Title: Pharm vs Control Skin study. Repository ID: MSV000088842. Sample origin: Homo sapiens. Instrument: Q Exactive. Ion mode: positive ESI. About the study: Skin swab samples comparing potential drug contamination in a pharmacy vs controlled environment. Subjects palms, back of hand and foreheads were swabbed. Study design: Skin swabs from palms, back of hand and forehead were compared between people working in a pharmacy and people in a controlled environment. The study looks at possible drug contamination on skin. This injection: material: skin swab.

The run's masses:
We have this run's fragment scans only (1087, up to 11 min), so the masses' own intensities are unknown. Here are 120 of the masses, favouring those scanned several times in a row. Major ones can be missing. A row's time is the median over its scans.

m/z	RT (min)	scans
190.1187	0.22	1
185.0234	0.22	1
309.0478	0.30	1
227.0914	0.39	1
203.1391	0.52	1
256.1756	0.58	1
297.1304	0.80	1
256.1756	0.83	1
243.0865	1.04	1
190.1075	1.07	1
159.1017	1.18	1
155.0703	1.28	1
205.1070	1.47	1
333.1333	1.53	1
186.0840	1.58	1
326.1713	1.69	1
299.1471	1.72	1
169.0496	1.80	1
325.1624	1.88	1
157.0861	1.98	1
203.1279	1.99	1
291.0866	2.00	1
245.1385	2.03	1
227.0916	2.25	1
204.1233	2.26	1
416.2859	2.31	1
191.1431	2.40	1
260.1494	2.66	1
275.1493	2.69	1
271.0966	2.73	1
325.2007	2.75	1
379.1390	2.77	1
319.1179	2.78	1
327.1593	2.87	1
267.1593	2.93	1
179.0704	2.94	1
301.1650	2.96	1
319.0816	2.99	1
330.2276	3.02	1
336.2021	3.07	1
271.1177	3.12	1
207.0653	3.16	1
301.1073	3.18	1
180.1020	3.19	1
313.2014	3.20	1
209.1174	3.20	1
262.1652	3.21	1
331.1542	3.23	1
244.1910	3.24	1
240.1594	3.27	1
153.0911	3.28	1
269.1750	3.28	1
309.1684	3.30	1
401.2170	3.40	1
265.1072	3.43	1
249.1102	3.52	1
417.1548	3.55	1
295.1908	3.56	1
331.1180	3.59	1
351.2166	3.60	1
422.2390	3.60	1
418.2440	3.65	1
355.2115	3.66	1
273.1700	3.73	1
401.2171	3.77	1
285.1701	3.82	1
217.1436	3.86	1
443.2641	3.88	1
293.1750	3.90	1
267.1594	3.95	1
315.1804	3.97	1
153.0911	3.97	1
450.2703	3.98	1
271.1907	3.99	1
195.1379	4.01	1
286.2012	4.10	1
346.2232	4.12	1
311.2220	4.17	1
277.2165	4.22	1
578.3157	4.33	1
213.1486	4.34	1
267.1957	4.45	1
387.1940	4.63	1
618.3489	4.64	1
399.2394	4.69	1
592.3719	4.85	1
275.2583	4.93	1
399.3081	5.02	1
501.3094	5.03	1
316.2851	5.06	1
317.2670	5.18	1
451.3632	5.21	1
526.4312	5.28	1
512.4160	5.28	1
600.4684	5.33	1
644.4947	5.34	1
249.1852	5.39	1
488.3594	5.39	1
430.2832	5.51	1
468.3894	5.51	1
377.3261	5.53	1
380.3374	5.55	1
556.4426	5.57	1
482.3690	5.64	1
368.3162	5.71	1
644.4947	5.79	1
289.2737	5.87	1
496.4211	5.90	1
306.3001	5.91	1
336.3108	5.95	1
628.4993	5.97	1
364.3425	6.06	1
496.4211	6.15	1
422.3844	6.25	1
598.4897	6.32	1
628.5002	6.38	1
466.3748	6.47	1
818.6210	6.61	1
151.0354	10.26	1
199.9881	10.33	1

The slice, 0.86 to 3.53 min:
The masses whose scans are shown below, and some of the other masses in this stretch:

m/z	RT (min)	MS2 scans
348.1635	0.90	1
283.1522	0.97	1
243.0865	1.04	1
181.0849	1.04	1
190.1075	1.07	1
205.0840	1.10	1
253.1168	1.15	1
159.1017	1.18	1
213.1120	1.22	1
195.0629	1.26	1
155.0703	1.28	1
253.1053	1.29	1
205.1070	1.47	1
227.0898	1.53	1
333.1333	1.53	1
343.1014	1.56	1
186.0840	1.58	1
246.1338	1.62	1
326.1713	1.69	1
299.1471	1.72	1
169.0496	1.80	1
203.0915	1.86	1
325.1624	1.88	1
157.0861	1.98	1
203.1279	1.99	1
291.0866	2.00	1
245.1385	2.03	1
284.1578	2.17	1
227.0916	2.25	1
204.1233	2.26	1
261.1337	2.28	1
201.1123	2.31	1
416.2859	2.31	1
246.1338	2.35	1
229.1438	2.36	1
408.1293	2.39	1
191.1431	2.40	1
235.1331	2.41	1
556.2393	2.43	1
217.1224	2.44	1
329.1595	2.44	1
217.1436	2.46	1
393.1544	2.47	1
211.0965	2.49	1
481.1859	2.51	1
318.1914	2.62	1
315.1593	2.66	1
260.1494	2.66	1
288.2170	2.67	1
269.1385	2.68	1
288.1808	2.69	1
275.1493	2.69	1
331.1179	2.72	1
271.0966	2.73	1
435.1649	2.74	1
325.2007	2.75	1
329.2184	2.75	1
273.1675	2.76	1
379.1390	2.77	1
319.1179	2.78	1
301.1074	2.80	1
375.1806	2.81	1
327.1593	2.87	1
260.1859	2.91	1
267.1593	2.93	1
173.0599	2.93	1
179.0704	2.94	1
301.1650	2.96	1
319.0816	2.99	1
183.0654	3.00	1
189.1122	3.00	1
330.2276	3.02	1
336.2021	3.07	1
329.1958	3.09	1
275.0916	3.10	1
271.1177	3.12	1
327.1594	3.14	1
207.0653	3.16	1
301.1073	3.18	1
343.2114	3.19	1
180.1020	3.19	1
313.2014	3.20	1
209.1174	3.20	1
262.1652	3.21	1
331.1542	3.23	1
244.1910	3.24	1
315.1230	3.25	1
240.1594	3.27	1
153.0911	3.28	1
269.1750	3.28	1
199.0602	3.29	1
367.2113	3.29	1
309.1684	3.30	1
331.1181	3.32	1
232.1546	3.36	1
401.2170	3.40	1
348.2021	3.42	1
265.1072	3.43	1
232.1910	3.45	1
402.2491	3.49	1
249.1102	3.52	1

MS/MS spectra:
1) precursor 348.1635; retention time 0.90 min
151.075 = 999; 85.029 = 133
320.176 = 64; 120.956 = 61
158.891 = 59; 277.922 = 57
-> Candidate ion formulas, none certain: C19H26NO3S+, score 0.11. Low-mass fragments fit 151.075 C9H11O2+, 85.029 C4H5O2+.

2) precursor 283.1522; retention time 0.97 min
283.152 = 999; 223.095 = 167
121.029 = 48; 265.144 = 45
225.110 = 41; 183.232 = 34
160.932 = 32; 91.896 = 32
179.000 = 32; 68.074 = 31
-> Tentative composition C13H24NaO5+. A better scan would help confirm this.
Peak assignments: 121.029 C7H5O2+ | 223.095 C10H16NaO4+ (loss of C3H8O) | 225.110 C10H18NaO4+ (loss of C3H6O) | 283.152 C13H24NaO5+ precursor

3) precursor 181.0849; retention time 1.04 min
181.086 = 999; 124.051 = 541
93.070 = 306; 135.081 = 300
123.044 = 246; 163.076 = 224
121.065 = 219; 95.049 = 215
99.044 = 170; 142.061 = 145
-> Tentative composition C10H13O3+.
Peak assignments: 93.070 C7H9+ (loss of C3H4O3) | 95.049 C6H7O+ (loss of C4H6O2) | 99.044 C5H7O2+ (loss of C5H6O) | 121.065 C8H9O+ (loss of C2H4O2) | 123.044 C7H7O2+ (loss of C3H6O) | 135.081 C9H11O+ (loss of CH2O2) | 163.076 C10H11O2+ (loss of H2O) | 181.086 C10H13O3+ precursor

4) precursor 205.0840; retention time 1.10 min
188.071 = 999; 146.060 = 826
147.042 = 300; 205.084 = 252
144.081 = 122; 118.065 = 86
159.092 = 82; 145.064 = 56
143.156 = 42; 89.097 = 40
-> Low-mass fragments fit 159.092 C10H11N2+.

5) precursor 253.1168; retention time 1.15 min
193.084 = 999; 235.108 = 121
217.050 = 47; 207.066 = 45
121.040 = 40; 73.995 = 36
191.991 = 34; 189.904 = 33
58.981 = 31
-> Tentative composition C10H18N2NaO4+. A better scan would help confirm this.
Peak assignments: 193.084 C9H14NaO3+ (loss of CH4N2O)

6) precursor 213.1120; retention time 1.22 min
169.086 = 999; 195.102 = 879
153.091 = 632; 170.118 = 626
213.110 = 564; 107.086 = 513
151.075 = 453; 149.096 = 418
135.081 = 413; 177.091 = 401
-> Losses from the precursor: H2O to 195.102, 2 H2O to 177.091, C2H4O2 to 153.091, CH2O2 + H2O to 149.096. Low-mass fragments fit 169.086 C9H13O3+, 153.091 C9H13O2+, 151.075 C9H11O2+, 149.096 C10H13O+, 135.081 C9H11O+, 107.086 C8H11+.

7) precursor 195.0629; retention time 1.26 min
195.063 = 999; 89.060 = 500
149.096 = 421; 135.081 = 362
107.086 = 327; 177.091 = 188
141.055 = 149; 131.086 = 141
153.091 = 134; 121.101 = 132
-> Tentative composition C8H12NaO4+.

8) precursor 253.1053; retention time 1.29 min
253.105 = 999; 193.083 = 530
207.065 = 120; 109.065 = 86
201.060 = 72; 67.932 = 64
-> C11H18NaO5+; most likely C11H18O5 as [M+Na]+. No structure assigned. A better scan would help confirm this.
Peak assignments: 109.065 C7H9O+ | 193.083 C9H14NaO3+ (loss of C2H4O2) | 253.105 C11H18NaO5+ precursor

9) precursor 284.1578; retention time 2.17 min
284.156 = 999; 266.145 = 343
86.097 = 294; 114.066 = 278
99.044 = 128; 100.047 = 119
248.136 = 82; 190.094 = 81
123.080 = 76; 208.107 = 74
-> Losses from the precursor: 2 H2O to 248.136. Low-mass fragments fit 114.066 C4H8N3O+, 99.044 C5H7O2+, 86.097 C5H12N+. Possible markers: 86.097 (leucine or isoleucine immonium).

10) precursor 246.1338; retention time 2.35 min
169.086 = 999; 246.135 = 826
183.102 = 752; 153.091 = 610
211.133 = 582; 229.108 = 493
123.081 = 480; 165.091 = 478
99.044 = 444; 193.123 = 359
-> Tentative composition C11H20NO5+.
Peak assignments: 99.044 C5H7O2+ | 123.081 C8H11O+ | 153.091 C9H13O2+ (loss of C2H7NO3) | 165.091 C10H13O2+ | 169.086 C9H13O3+ (loss of C2H7NO2) | 183.102 C10H15O3+ (loss of CH5NO2) | 229.108 C11H17O5+ (loss of NH3) | 246.135 C11H20NO5+ precursor

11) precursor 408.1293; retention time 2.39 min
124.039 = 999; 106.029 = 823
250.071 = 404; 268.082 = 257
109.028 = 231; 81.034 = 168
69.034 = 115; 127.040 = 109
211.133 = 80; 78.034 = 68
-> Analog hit: Poliothrysoside | O=C(OCC1OC(Oc2ccc(O)cc2CO)C(O)C(O)C1O)c1ccccc1 | [M+H]+ | delta +0.9952 | +N -CH. Likely C19H21NO9, observed as [M+H]+. The formula is firmer than the structure.
Peak assignments: 78.034 C5H4N+ | 81.034 C5H5O+ | 106.029 C6H4NO+ | 109.028 C6H5O2+ | 124.039 C6H6NO2+ | 127.040 C6H7O3+ | 250.071 C12H12NO5+ | 268.082 C12H14NO6+

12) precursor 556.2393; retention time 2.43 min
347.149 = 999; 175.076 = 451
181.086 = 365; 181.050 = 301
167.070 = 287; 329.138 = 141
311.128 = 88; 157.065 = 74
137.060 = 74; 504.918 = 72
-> C26H38NO12+; most likely C26H34O12 as [M+NH4]+. No structure assigned.
Peak assignments: 137.060 C8H9O2+ | 157.065 C11H9O+ | 167.070 C9H11O3+ | 175.076 C11H11O2+ | 181.050 C9H9O4+ | 181.086 C10H13O3+ | 329.138 C19H21O5+ | 347.149 C19H23O6+

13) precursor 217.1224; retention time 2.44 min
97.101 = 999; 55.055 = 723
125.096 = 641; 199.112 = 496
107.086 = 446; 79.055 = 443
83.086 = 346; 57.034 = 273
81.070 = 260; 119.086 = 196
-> The ion is C14H17O2+.
Peak assignments: 55.055 C4H7+ | 57.034 C3H5O+ | 79.055 C6H7+ | 81.070 C6H9+ | 83.086 C6H11+ | 97.101 C7H13+ | 107.086 C8H11+ | 119.086 C9H11+ (loss of C5H6O2) | 125.096 C8H13O+ (loss of C6H4O) | 199.112 C14H15O+ (loss of H2O)

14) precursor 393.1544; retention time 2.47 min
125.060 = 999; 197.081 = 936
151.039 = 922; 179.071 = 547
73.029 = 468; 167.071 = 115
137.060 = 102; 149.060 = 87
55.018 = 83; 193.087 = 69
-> The ion is C20H25O8+. Class: Organooxygen compounds.
Peak assignments: 55.018 C3H3O+ | 73.029 C3H5O2+ | 125.060 C7H9O2+ | 137.060 C8H9O2+ | 149.060 C9H9O2+ | 151.039 C8H7O3+ | 167.071 C9H11O3+ | 179.071 C10H11O3+ | 193.087 C11H13O3+ | 197.081 C10H13O4+

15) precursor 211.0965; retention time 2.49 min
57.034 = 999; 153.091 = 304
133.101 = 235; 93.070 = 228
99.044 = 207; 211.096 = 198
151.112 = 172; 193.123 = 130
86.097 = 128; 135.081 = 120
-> Low-mass fragments fit 153.091 C9H13O2+, 151.112 C10H15O+, 135.081 C9H11O+, 133.101 C10H13+, 99.044 C5H7O2+, 93.070 C7H9+.

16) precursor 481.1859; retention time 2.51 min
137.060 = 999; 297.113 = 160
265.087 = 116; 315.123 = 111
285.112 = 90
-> Tentative composition C27H29O8+.
Peak assignments: 137.060 C8H9O2+ | 265.087 C17H13O3+ | 285.112 C17H17O4+ | 297.113 C18H17O4+ | 315.123 C18H19O5+

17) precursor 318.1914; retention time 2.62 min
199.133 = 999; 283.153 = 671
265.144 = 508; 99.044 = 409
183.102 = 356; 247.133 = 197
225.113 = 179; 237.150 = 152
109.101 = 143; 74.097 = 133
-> C15H28NO6+; most likely C15H24O6 as [M+NH4]+. No structure assigned.
Peak assignments: 99.044 C5H7O2+ | 109.101 C8H13+ | 183.102 C10H15O3+ | 199.133 C11H19O3+ | 225.113 C12H17O4+ | 247.133 C15H19O3+ | 265.144 C15H21O4+ (loss of 2 H2O + NH3)

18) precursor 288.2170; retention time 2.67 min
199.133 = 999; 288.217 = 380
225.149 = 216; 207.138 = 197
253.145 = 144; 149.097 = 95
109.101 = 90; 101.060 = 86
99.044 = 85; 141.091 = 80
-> The ion is C15H30NO4+.
Peak assignments: 99.044 C5H7O2+ | 101.060 C5H9O2+ | 109.101 C8H13+ | 141.091 C8H13O2+ | 149.097 C10H13O+ | 199.133 C11H19O3+ (loss of C4H11NO) | 207.138 C13H19O2+ | 225.149 C13H21O3+ | 288.217 C15H30NO4+ precursor

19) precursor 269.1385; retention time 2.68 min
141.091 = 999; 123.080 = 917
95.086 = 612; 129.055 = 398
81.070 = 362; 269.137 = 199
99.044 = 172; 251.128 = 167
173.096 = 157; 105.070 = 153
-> The ion is C14H21O5+.
Peak assignments: 81.070 C6H9+ | 95.086 C7H11+ | 99.044 C5H7O2+ | 105.070 C8H9+ | 123.080 C8H11O+ | 129.055 C6H9O3+ | 141.091 C8H13O2+ | 173.096 C12H13O+ | 251.128 C14H19O4+ (loss of H2O) | 269.137 C14H21O5+ precursor

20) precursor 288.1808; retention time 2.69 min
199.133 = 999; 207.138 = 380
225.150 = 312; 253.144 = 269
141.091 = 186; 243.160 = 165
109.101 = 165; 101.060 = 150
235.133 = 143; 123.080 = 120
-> C14H26NO5+; most likely C14H22O5 as [M+NH4]+. No structure assigned.
Peak assignments: 101.060 C5H9O2+ | 109.101 C8H13+ | 123.080 C8H11O+ | 141.091 C8H13O2+ | 199.133 C11H19O3+ (loss of C3H7NO2) | 207.138 C13H19O2+ | 225.150 C13H21O3+ (loss of CH5NO2) | 235.133 C14H19O3+ (loss of 2 H2O + NH3) | 243.160 C13H23O4+ (loss of CH3NO) | 253.144 C14H21O4+ (loss of H2O + NH3)

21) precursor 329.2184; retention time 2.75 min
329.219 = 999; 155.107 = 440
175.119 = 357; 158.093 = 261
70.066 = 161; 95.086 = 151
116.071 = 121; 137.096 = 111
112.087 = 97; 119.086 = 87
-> C15H29N4O4+; most likely C15H28N4O4 as [M+H]+. No structure assigned. Class: Carboxylic acids and derivatives.
Peak assignments: 70.066 C4H8N+ | 95.086 C7H11+ | 112.087 C5H10N3+ | 116.071 C5H10NO2+ | 119.086 C9H11+ | 137.096 C9H13O+ | 155.107 C9H15O2+ | 158.093 C6H12N3O2+ | 175.119 C6H15N4O2+ | 329.219 C15H29N4O4+ precursor

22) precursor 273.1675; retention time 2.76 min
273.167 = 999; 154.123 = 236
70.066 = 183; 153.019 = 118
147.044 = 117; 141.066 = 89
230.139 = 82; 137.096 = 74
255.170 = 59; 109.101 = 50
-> Low-mass fragments fit 154.123 C9H16NO+, 109.101 C8H13+, 70.066 C4H8N+. Possible markers: 70.066 (proline immonium).

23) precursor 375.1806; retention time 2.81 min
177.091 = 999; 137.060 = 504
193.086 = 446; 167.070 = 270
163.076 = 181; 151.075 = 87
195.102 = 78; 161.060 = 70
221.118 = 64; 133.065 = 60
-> The ion is C21H27O6+.
Peak assignments: 133.065 C9H9O+ | 137.060 C8H9O2+ | 151.075 C9H11O2+ | 161.060 C10H9O2+ | 163.076 C10H11O2+ | 167.070 C9H11O3+ | 177.091 C11H13O2+ | 193.086 C11H13O3+ | 195.102 C11H15O3+ | 221.118 C13H17O3+

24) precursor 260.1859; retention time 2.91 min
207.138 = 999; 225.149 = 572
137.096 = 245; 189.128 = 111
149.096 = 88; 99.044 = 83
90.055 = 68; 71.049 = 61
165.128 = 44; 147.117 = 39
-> The ion is C13H26NO4+.
Peak assignments: 71.049 C4H7O+ | 99.044 C5H7O2+ | 137.096 C9H13O+ | 149.096 C10H13O+ | 165.128 C11H17O+ | 189.128 C13H17O+ | 207.138 C13H19O2+ (loss of 2 H2O + NH3) | 225.149 C13H21O3+ (loss of H2O + NH3)

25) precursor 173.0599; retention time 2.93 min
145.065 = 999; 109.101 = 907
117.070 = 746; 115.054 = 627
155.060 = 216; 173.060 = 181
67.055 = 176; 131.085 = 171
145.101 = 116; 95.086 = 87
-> The ion is C11H9O2+.
Peak assignments: 115.054 C9H7+ (loss of C2H2O2) | 117.070 C9H9+ (loss of C2O2) | 145.065 C10H9O+ (loss of CO) | 173.060 C11H9O2+ precursor

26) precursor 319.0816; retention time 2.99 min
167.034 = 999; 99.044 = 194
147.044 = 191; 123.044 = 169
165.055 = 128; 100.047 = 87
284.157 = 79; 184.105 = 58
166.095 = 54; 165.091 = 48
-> C16H15O7+; most likely C16H14O7 as [M+H]+. No structure assigned. Class: Flavonoids.
Peak assignments: 99.044 C5H7O2+ | 123.044 C7H7O2+ | 147.044 C9H7O2+ | 165.055 C9H9O3+ | 167.034 C8H7O4+
Chance of each structure for C16H14O7 [M+H]+: 9% O=Cc1c(O)cc(O)c2c1OC(c1ccc(O)c(O)c1)C(O)C2 | 8% O=Cc1c(O)cc2c(c1O)CC(O)C(c1ccc(O)c(O)c1)O2 | 83% other

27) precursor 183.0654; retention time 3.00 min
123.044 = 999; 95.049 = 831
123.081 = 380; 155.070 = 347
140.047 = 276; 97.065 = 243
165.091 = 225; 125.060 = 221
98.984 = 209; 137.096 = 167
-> [M+H]+ of C9H10O4; a weak lead is Syringaldehyde, COc1cc(C=O)cc(OC)c1O or something close to it. Class: Phenols.
Peak assignments: 95.049 C6H7O+ (loss of C3H4O3) | 97.065 C6H9O+ (loss of C3H2O3) | 123.044 C7H7O2+ (loss of C2H4O2) | 125.060 C7H9O2+ (loss of C2H2O2) | 140.047 C7H8O3+• | 155.070 C8H11O3+ (loss of CO)
Chance of each structure for C9H10O4 [M+H]+: 18% Syringaldehyde, COc1cc(C=O)cc(OC)c1O | 82% other

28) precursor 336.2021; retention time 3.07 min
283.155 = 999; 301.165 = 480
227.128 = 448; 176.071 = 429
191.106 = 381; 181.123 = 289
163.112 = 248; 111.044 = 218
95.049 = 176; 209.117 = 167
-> The ion is C15H30NO7+.
Peak assignments: 95.049 C6H7O+ | 111.044 C6H7O2+ | 163.112 C11H15O+ | 176.071 C10H10NO2+ | 181.123 C11H17O2+ | 191.106 C12H15O2+ | 209.117 C12H17O3+ | 227.128 C12H19O4+ | 283.155 C15H23O5+ (loss of 2 H2O + NH3) | 301.165 C15H25O6+ (loss of H2O + NH3)

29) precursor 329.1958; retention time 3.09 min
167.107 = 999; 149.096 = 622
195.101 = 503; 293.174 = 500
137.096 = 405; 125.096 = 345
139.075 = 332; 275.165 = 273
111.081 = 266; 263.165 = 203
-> The ion is C17H29O6+.
Peak assignments: 111.081 C7H11O+ | 125.096 C8H13O+ | 137.096 C9H13O+ | 139.075 C8H11O2+ | 149.096 C10H13O+ | 167.107 C10H15O2+ | 195.101 C11H15O3+ | 263.165 C16H23O3+ | 275.165 C17H23O3+ (loss of 3 H2O) | 293.174 C17H25O4+ (loss of 2 H2O)

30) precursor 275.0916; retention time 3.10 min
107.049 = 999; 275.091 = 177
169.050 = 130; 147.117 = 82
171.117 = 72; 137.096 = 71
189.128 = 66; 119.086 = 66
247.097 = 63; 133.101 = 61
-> C15H15O5+; most likely C15H14O5 as [M+H]+. No structure assigned.
Peak assignments: 107.049 C7H7O+ | 119.086 C9H11+ | 169.050 C8H9O4+ | 247.097 C14H15O4+ (loss of CO) | 275.091 C15H15O5+ precursor

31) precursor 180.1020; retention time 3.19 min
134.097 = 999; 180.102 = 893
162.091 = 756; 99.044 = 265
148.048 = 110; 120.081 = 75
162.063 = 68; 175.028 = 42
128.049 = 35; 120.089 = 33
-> C10H14NO2+; most likely C10H13NO2 as [M+H]+. No structure assigned.
Peak assignments: 99.044 C5H7O2+ (loss of C5H7N) | 120.081 C8H10N+ (loss of C2H4O2) | 134.097 C9H12N+ (loss of CH2O2) | 162.091 C10H12NO+ (loss of H2O) | 180.102 C10H14NO2+ precursor

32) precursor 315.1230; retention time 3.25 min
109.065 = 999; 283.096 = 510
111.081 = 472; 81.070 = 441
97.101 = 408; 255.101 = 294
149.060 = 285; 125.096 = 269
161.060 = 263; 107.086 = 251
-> The ion is C18H19O5+.
Peak assignments: 81.070 C6H9+ | 97.101 C7H13+ | 107.086 C8H11+ | 109.065 C7H9O+ | 111.081 C7H11O+ | 125.096 C8H13O+ | 149.060 C9H9O2+ | 161.060 C10H9O2+ | 255.101 C16H15O3+ (loss of C2H4O2) | 283.096 C17H15O4+ (loss of CH4O)

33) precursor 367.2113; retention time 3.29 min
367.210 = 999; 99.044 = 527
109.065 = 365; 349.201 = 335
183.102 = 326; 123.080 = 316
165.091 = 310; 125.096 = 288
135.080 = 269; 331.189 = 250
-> The ion is C20H31O6+.
Peak assignments: 99.044 C5H7O2+ | 109.065 C7H9O+ | 123.080 C8H11O+ | 125.096 C8H13O+ | 135.080 C9H11O+ | 165.091 C10H13O2+ | 183.102 C10H15O3+ | 349.201 C20H29O5+ (loss of H2O) | 367.210 C20H31O6+ precursor

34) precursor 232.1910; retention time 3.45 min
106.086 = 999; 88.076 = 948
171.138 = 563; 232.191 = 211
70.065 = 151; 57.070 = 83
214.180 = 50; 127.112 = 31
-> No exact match. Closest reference: Lauryl diethanolamide, CCCCCCCCCCCC(=O)N(CCO)CCO ([M+H]+ 288.2533), shifted by -56.0626 (-C4H8). That gives C12H25NO3 ([M+H]+). Reads as C4H8 fewer (shorter chain). The link is tentative.
Peak assignments: 57.070 C4H9+ | 70.065 C4H8N+ | 88.076 C4H10NO+ | 106.086 C4H12NO2+ | 171.138 C10H19O2+ (loss of C2H7NO) | 214.180 C12H24NO2+ (loss of H2O) | 232.191 C12H26NO3+ precursor

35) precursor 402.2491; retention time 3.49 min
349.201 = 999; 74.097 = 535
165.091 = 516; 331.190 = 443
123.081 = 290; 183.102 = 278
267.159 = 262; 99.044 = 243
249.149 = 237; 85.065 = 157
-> The ion is C20H36NO7+.
Peak assignments: 85.065 C5H9O+ | 99.044 C5H7O2+ | 123.081 C8H11O+ | 165.091 C10H13O2+ | 183.102 C10H15O3+ | 267.159 C15H23O4+ | 331.190 C20H27O4+ | 349.201 C20H29O5+ (loss of 2 H2O + NH3)

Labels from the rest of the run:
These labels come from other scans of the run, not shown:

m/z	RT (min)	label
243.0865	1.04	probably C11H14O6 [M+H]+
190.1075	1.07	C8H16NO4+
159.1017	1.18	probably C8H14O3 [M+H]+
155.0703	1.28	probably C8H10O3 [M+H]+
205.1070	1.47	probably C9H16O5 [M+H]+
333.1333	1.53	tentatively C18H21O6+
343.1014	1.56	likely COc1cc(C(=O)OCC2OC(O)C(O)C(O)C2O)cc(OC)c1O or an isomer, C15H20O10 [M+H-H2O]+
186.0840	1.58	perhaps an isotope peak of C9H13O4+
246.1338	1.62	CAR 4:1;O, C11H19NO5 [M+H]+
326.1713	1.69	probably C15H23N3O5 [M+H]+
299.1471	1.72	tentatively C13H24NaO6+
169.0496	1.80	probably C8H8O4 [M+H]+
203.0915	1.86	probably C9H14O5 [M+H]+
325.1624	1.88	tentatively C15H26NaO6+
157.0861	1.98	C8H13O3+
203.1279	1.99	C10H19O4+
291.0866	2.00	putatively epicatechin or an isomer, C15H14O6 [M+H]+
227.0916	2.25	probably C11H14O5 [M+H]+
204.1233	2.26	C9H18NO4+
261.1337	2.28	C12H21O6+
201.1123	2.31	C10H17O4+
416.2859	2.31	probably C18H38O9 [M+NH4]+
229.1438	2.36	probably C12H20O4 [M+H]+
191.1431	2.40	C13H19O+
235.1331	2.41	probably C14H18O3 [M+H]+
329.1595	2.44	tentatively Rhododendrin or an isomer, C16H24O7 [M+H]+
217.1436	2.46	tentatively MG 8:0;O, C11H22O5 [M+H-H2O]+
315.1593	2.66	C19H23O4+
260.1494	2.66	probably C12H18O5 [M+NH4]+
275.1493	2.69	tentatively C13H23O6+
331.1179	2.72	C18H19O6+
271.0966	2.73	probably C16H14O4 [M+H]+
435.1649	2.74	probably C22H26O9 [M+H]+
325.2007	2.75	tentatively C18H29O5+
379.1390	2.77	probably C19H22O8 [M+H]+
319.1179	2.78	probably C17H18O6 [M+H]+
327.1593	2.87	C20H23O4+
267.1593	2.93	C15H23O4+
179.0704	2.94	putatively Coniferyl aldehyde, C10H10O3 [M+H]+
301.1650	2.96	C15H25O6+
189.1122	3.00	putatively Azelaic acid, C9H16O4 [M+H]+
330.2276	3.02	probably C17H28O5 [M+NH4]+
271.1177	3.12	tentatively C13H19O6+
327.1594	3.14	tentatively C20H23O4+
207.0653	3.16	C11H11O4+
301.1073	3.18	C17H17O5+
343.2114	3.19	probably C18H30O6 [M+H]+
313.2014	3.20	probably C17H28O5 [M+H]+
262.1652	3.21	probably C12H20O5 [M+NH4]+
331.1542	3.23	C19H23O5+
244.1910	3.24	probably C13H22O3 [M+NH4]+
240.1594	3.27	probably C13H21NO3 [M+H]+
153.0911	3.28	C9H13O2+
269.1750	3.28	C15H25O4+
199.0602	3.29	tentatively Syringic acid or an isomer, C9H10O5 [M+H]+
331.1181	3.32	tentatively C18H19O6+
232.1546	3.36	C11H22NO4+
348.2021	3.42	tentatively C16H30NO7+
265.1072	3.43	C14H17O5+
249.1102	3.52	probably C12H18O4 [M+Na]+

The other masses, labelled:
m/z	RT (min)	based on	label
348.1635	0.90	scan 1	unassigned
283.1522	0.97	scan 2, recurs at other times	tentatively C13H24NaO5+ (perhaps background, or a peak's tail)
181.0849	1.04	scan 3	tentatively C10H13O3+
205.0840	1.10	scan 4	unassigned
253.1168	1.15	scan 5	tentatively C10H18N2NaO4+
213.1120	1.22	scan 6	unassigned
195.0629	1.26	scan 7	tentatively C8H12NaO4+
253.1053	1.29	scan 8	probably C11H18O5 [M+Na]+
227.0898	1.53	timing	probably [M+Na]+ of the molecule that gives 205.1070 (C9H16O5)
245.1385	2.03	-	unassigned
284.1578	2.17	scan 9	unassigned
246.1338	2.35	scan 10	tentatively C11H20NO5+
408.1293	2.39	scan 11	probably C19H21NO9 [M+H]+
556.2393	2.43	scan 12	probably C26H34O12 [M+NH4]+
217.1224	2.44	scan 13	C14H17O2+
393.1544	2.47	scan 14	C20H25O8+
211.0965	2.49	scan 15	unassigned
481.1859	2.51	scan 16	tentatively C27H29O8+
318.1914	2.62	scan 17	probably C15H24O6 [M+NH4]+
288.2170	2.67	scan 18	C15H30NO4+
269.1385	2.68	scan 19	C14H21O5+
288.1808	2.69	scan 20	probably C14H22O5 [M+NH4]+
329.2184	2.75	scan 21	probably C15H28N4O4 [M+H]+
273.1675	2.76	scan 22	unassigned
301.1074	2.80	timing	probably [M+H-H2O]+ of the molecule that gives 319.1179 (C17H18O6)
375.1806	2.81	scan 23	C21H27O6+
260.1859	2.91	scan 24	C13H26NO4+
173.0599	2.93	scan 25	C11H9O2+
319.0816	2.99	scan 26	probably C16H14O7 [M+H]+
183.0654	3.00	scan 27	tentatively Syringaldehyde or an isomer, C9H10O4 [M+H]+
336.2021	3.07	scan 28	C15H30NO7+
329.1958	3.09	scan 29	C17H29O6+
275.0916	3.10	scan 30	probably C15H14O5 [M+H]+
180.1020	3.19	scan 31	probably C10H13NO2 [M+H]+
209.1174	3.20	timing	probably [M+H-2H2O]+ of the molecule that gives 262.1652 (C12H20O5)
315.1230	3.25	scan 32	C18H19O5+
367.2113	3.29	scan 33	C20H31O6+
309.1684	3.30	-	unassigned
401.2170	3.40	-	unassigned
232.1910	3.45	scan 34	probably C12H25NO3 [M+H]+
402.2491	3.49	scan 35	C20H36NO7+

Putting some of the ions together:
- At 1.47 min, 2 masses probably come from one molecule, C9H16O5: 205.1070 [M+H]+ and 227.0898 [M+Na]+.
- At 2.78 min, 2 masses probably come from one molecule, C17H18O6: 319.1179 [M+H]+ and 301.1074 [M+H-H2O]+.
- At 3.21 min, 2 masses probably come from one molecule, C12H20O5: 262.1652 [M+NH4]+ and 209.1174 [M+H-2H2O]+.